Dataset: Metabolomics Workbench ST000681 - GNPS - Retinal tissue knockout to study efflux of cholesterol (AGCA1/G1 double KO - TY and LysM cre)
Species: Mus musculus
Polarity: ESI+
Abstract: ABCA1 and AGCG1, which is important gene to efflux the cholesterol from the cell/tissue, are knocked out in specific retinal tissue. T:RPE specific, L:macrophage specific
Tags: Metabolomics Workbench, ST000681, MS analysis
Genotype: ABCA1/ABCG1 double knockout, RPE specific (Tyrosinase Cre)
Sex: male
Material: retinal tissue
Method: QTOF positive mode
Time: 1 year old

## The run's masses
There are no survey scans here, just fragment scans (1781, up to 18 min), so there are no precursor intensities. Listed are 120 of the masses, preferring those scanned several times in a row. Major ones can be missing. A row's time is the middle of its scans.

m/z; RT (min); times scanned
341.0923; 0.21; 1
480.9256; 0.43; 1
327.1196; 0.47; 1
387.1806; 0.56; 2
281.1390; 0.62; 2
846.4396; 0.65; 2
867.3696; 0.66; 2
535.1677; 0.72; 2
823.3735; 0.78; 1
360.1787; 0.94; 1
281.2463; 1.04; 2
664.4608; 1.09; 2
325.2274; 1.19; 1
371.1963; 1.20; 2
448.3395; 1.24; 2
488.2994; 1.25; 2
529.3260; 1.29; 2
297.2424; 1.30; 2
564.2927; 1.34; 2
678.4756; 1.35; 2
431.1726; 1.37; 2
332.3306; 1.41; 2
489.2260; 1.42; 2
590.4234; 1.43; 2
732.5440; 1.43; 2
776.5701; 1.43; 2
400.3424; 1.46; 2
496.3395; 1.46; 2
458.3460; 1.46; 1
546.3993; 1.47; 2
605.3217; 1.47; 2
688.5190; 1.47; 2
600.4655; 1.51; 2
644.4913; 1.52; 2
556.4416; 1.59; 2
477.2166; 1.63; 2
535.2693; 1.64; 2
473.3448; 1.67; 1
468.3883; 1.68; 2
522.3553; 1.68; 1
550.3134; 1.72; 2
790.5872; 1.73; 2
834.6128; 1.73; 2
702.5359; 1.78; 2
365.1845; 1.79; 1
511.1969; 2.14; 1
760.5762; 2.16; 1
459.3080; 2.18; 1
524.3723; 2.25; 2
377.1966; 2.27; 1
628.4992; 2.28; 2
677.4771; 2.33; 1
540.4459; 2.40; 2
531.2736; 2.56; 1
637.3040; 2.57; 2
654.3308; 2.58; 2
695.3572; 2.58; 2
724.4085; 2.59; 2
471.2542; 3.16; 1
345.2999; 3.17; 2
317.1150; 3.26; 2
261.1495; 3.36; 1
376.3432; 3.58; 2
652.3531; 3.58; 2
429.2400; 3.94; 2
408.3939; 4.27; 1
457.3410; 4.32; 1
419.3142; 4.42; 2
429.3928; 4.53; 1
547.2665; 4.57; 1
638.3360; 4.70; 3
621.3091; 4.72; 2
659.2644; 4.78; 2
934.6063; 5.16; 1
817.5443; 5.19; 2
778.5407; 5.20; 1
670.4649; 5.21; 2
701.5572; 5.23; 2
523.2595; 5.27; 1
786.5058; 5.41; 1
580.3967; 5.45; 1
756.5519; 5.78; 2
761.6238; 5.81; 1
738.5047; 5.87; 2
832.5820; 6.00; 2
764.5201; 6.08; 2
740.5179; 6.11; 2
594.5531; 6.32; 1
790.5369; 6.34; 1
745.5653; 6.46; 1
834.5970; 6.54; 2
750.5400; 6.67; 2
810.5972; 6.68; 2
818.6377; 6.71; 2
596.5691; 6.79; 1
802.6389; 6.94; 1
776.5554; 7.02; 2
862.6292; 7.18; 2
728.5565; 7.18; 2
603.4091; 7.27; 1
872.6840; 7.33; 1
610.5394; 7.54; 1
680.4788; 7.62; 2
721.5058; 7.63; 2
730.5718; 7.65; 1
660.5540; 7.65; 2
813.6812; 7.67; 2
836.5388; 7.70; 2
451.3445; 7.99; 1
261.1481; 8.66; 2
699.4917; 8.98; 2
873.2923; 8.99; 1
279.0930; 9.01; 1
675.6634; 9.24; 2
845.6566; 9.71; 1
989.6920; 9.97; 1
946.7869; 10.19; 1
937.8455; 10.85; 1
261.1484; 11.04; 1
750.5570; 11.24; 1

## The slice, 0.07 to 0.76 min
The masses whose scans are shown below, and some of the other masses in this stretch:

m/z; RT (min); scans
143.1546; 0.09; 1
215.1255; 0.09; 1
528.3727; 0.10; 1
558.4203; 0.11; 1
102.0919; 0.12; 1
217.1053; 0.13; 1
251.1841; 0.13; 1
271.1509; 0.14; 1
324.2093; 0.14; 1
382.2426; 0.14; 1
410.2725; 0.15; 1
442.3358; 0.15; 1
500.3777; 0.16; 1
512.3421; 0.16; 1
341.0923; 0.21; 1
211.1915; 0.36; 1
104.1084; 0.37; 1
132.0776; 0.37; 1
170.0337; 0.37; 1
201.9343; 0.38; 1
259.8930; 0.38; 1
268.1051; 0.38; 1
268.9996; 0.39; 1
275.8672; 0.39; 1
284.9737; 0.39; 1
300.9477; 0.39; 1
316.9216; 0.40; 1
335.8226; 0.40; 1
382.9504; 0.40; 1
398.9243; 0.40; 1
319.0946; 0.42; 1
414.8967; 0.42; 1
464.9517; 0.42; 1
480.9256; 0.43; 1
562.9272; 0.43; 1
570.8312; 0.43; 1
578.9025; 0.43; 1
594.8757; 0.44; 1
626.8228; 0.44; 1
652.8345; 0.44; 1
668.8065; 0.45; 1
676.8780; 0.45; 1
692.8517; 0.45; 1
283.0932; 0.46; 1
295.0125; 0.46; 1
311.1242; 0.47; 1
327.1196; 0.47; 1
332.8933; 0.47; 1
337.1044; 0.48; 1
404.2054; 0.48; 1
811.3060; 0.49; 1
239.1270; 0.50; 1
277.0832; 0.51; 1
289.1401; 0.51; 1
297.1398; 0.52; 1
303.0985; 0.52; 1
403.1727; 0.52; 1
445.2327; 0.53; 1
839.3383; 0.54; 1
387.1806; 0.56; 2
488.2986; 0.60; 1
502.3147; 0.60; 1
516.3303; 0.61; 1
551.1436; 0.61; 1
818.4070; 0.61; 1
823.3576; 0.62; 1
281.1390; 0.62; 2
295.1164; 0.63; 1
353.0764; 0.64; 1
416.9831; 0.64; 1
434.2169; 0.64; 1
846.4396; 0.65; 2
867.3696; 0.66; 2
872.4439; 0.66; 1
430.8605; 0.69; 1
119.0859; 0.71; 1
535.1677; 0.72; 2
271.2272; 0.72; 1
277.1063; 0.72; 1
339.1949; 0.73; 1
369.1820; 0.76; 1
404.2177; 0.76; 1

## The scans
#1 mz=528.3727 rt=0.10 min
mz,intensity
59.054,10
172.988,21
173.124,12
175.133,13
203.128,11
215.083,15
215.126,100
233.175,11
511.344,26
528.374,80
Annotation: Best ion formula, uncertain: C25H54NO10+. This spectrum alone may not be enough to confirm it.

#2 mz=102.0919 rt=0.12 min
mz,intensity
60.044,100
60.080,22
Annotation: Best ion formula, uncertain: C5H12NO+.
Annotated peaks:
60.044 C2H6NO+ loss of C3H6
60.080 C3H10N+ loss of C2H2O

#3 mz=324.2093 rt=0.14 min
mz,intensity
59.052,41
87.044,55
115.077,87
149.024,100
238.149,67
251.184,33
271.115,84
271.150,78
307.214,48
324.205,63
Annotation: By mass alone: 115.077 C6H11O2+, 87.044 C4H7O2+. No confident formula. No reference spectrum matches.

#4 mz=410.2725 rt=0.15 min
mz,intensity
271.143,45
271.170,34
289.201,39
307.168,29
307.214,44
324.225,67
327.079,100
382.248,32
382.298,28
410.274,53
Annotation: No confident formula. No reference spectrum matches.

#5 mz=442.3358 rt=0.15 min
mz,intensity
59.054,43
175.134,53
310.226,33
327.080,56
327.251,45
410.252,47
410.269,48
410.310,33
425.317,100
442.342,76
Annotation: Losses from the precursor: CH4O to 410.310. No confident formula. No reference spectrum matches.

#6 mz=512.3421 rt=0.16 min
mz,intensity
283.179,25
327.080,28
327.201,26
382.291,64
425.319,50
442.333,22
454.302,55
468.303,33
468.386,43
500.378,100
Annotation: Best ion formula, uncertain: C25H46N5O6+. This spectrum alone may not be enough to confirm it.

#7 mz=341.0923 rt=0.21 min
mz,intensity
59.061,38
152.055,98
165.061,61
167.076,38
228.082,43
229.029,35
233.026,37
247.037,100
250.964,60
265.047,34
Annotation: Losses from the precursor: C6H8O6 to 165.061. By mass alone: 59.061 C2H7N2+. No confident formula. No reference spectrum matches.

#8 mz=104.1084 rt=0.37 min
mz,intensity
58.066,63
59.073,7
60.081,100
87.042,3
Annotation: By mass alone: 60.081 C3H10N+, 58.066 C3H8N+. No confident formula. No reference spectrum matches.

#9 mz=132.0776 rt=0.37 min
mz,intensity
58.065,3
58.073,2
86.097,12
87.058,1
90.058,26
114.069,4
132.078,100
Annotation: By mass alone: 58.065 C3H8N+. No confident formula. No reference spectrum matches.

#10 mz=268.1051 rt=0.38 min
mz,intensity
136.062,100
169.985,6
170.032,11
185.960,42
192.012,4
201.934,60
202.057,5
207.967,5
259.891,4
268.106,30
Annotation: C10H14N5O4+; most likely C10H13N5O4 as [M+H]+. No structure assigned. A better scan would help confirm this.
Chance of each structure for C10H13N5O4 [M+H]+:
Adenosine, Nc1ncnc2c1ncn2C1OC(CO)C(O)C1O 47%
something else 53%
Annotated peaks:
136.062 C5H6N5+
202.057 C5H8N5O4+ loss of C5H6
268.106 C10H14N5O4+ precursor

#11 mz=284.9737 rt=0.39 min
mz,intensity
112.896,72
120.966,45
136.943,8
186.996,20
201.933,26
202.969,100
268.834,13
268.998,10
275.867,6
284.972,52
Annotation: Likely inorganic or metal-containing ion.

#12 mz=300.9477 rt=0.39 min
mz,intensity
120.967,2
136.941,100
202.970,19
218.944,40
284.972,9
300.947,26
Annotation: Likely inorganic or metal-containing ion.

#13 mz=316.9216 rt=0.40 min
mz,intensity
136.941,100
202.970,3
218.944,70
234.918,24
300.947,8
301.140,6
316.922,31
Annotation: Reads as salt cluster ion (C4H9O8PNaK2+).

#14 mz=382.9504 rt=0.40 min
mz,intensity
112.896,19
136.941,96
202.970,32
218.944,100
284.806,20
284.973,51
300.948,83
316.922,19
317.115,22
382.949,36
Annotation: Likely inorganic or metal-containing ion.

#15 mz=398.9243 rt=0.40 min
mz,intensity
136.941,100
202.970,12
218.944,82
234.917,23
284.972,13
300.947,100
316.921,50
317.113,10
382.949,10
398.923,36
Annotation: Likely inorganic or metal-containing ion.

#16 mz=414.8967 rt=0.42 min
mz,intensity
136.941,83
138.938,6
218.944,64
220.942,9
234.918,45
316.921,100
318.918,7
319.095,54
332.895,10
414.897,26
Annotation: Likely inorganic or metal-containing ion.

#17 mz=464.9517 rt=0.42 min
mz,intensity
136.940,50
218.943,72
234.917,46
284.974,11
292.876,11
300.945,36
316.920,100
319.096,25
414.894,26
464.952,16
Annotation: Likely inorganic or metal-containing ion.

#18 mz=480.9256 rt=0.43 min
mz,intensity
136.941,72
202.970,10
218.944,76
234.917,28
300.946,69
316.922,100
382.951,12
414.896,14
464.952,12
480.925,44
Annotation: Likely inorganic or metal-containing ion.

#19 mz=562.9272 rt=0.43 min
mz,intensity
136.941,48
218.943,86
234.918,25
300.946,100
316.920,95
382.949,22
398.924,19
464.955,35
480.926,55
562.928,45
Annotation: Likely inorganic or metal-containing ion.

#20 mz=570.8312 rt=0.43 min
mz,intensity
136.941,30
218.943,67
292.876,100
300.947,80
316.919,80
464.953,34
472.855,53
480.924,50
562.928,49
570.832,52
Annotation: Likely inorganic or metal-containing ion.

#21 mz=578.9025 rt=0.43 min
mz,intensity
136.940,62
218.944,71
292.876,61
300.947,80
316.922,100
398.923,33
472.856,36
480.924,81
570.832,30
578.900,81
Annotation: Likely inorganic or metal-containing ion.

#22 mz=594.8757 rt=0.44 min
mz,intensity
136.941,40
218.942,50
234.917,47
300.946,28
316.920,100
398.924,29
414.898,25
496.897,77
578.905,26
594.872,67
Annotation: Likely inorganic or metal-containing ion.

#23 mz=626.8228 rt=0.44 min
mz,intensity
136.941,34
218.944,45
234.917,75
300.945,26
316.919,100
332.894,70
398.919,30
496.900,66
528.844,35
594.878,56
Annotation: Likely inorganic or metal-containing ion.

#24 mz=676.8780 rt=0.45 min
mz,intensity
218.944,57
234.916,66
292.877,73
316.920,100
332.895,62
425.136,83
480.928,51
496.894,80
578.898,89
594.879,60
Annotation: Likely inorganic or metal-containing ion. A better scan would help confirm this.

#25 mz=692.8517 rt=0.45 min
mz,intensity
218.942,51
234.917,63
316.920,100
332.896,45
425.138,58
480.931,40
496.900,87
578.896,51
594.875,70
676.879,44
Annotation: Likely inorganic or metal-containing ion. A better scan would help confirm this.

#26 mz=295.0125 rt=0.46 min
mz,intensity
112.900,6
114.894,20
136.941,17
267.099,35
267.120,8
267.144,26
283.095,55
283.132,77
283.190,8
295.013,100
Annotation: Likely inorganic or metal-containing ion. A better scan would help confirm this.

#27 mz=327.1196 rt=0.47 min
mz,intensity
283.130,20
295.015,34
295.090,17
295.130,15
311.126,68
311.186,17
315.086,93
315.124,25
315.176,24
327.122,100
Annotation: Losses from the precursor: CO2 to 283.130. No confident formula. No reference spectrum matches.

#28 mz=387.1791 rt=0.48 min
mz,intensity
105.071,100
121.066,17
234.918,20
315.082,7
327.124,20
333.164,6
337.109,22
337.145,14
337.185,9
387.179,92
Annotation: Tentatively Cc1ccc(C2OC3COC(c4ccc(C)cc4)OC3C(C(O)CO)O2)cc1 (C22H26O6, [M+H]+). A better scan would help confirm this.
Chance of each structure for C22H26O6 [M+H]+:
Cc1ccc(C2OC3COC(c4ccc(C)cc4)OC3C(C(O)CO)O2)cc1 51%
something else 49%
Annotated peaks:
105.071 C8H9+
121.066 C8H9O+
327.124 C19H19O5+ loss of C3H8O
337.145 C21H21O4+
387.179 C22H27O6+ precursor

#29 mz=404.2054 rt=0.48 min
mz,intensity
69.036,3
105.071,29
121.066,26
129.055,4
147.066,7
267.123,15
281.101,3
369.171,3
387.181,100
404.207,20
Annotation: Appears at about the same time as scan 28, and together they fit one molecule, C22H26O6, as [M+H]+ there and [M+NH4]+ here. So this ion is probably C22H30NO6+.
Chance of each structure for C22H26O6 [M+NH4]+:
Cc1ccc(C2OC3COC(c4ccc(C)cc4)OC3C(C(O)CO)O2)cc1 47%
Cc1cccc(C2OC3COC(c4cccc(C)c4)OC3C(C(O)CO)O2)c1 6%
Cc1ccccc1C1OC2COC(c3ccccc3C)OC2C(C(O)CO)O1 5%
Cc1ccc(C2OCC(C3OC(c4ccc(C)cc4)OC3C(O)CO)O2)cc1 4%
something else 38%
Annotated peaks:
105.071 C8H9+
121.066 C8H9O+
129.055 C6H9O3+
147.066 C6H11O4+
267.123 C14H19O5+
387.181 C22H27O6+ loss of NH3
404.207 C22H30NO6+ precursor

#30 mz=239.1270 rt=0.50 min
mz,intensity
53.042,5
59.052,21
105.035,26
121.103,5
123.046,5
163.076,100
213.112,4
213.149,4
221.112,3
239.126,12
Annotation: C13H19O4+; most likely C13H18O4 as [M+H]+. No structure assigned. Class: Benzene and substituted derivatives. A better scan would help confirm this.
Annotated peaks:
105.035 C7H5O+
163.076 C10H11O2+ loss of C3H8O2
239.126 C13H19O4+ precursor

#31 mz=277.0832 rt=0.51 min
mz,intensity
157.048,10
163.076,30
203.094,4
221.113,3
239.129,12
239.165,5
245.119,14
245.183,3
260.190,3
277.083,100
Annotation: Elutes with scan 30, and the two masses fit one molecule, C13H18O4, as [M+H]+ there and [M+K]+ here. The ion is then C13H18KO4+.

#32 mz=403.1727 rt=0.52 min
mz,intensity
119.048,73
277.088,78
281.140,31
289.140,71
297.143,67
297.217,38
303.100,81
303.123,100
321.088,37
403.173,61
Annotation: Best ion formula, uncertain: C20H28NaO7+. A better scan would help confirm this.
Annotated peaks:
281.140 C15H21O5+
289.140 C15H22NaO4+
403.173 C20H28NaO7+ precursor

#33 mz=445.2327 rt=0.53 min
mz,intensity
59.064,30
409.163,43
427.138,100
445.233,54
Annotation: Ion formula C24H33N2O6+; adduct and structure open. Another ion of the same compound would help confirm this. Some main peaks are unassigned, so the spectrum may be mixed.

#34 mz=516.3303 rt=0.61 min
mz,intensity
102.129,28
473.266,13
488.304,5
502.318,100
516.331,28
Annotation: By mass alone: 102.129 C6H16N+. Ranked ion formulas (unconfirmed): C30H46NO6+ 0.37. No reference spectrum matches.

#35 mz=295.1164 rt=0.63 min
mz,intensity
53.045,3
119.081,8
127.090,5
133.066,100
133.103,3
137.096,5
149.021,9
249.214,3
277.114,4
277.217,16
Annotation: Losses from the precursor: C6H10O5 to 133.066. By mass alone: 119.081 C4H11N2O2+. No confident formula. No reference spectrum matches.

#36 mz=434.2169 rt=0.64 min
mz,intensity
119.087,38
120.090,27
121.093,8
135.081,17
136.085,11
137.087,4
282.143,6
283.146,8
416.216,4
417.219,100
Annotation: Best ion formula, uncertain: C23H32NO7+. Some main peaks are unassigned, so the spectrum may be mixed.

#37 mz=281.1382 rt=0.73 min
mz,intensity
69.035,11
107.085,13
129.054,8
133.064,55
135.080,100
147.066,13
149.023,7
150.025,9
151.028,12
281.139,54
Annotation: Ion formula C15H21O5+; adduct and structure open.
Annotated peaks:
107.085 C8H11+
129.054 C6H9O3+
135.080 C9H11O+
147.066 C6H11O4+
149.023 C8H5O3+
281.139 C15H21O5+ precursor

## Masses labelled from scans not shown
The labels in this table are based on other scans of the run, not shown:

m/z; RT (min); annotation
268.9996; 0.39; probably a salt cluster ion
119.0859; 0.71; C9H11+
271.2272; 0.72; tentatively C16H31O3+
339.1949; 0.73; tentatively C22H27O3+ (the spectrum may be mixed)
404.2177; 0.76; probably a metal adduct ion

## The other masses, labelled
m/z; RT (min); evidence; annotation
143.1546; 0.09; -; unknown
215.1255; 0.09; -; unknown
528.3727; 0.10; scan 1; tentatively C25H54NO10+
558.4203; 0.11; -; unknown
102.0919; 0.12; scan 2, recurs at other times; tentatively C5H12NO+ (perhaps background, or a peak's tail)
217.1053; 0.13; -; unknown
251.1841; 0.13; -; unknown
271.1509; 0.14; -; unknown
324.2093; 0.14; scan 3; unknown
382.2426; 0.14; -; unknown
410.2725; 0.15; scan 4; unknown
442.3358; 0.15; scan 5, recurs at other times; unknown (perhaps background, or a peak's tail)
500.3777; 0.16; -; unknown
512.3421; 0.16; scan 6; tentatively C25H46N5O6+
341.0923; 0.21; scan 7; unknown
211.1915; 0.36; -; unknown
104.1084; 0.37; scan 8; unknown
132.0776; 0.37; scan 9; unknown
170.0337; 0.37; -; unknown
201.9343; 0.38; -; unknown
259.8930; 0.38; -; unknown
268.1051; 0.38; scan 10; probably C10H13N5O4 [M+H]+
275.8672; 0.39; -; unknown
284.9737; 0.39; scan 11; probably an inorganic or metal-containing ion
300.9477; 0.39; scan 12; probably an inorganic or metal-containing ion
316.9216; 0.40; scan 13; probably a salt cluster ion
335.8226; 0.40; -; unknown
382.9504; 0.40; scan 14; probably an inorganic or metal-containing ion
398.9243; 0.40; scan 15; probably an inorganic or metal-containing ion
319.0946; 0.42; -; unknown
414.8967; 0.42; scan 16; probably an inorganic or metal-containing ion
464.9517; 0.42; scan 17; probably an inorganic or metal-containing ion
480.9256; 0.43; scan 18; probably an inorganic or metal-containing ion
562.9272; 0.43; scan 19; probably an inorganic or metal-containing ion
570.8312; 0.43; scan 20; probably an inorganic or metal-containing ion
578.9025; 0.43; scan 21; probably an inorganic or metal-containing ion
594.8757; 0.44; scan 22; probably an inorganic or metal-containing ion
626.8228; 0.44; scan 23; probably an inorganic or metal-containing ion
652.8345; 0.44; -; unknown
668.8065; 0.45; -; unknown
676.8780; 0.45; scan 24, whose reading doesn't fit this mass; unknown
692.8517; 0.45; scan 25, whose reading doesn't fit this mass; unknown
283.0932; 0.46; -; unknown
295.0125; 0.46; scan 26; probably an inorganic or metal-containing ion
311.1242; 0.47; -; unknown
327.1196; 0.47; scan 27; unknown
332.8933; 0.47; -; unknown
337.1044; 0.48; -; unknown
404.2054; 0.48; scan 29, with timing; probably [M+NH4]+ of the molecule that gives 387.1806 (C22H26O6)
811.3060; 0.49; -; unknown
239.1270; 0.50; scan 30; probably C13H18O4 [M+H]+
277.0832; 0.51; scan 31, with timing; probably [M+K]+ of the molecule that gives 239.1270 (C13H18O4)
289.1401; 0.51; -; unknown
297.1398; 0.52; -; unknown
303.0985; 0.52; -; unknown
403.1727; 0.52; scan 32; tentatively C20H28NaO7+
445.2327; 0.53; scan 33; probably C24H33N2O6+ (the spectrum may be mixed)
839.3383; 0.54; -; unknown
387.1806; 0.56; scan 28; tentatively Cc1ccc(C2OC3COC(c4ccc(C)cc4)OC3C(C(O)CO)O2)cc1, C22H26O6 [M+H]+
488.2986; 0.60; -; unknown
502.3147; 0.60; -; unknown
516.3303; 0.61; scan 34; unknown
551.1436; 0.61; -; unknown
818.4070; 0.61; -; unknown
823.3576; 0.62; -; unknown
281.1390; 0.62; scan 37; C15H21O5+
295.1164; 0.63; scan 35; unknown
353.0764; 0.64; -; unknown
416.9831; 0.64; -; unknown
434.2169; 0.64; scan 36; tentatively C23H32NO7+ (the spectrum may be mixed)
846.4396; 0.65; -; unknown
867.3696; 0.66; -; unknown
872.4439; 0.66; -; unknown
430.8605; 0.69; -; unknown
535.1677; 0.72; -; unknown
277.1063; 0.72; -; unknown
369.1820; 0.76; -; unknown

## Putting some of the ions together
- At 0.50 min, 2 masses probably come from one molecule, C13H18O4: 239.1270 [M+H]+ and 277.0832 [M+K]+.
- At 0.56 min, 2 masses probably come from one molecule, tentatively Cc1ccc(C2OC3COC(c4ccc(C)cc4)OC3C(C(O)CO)O2)cc1 (C22H26O6): 387.1806 [M+H]+ and 404.2054 [M+NH4]+.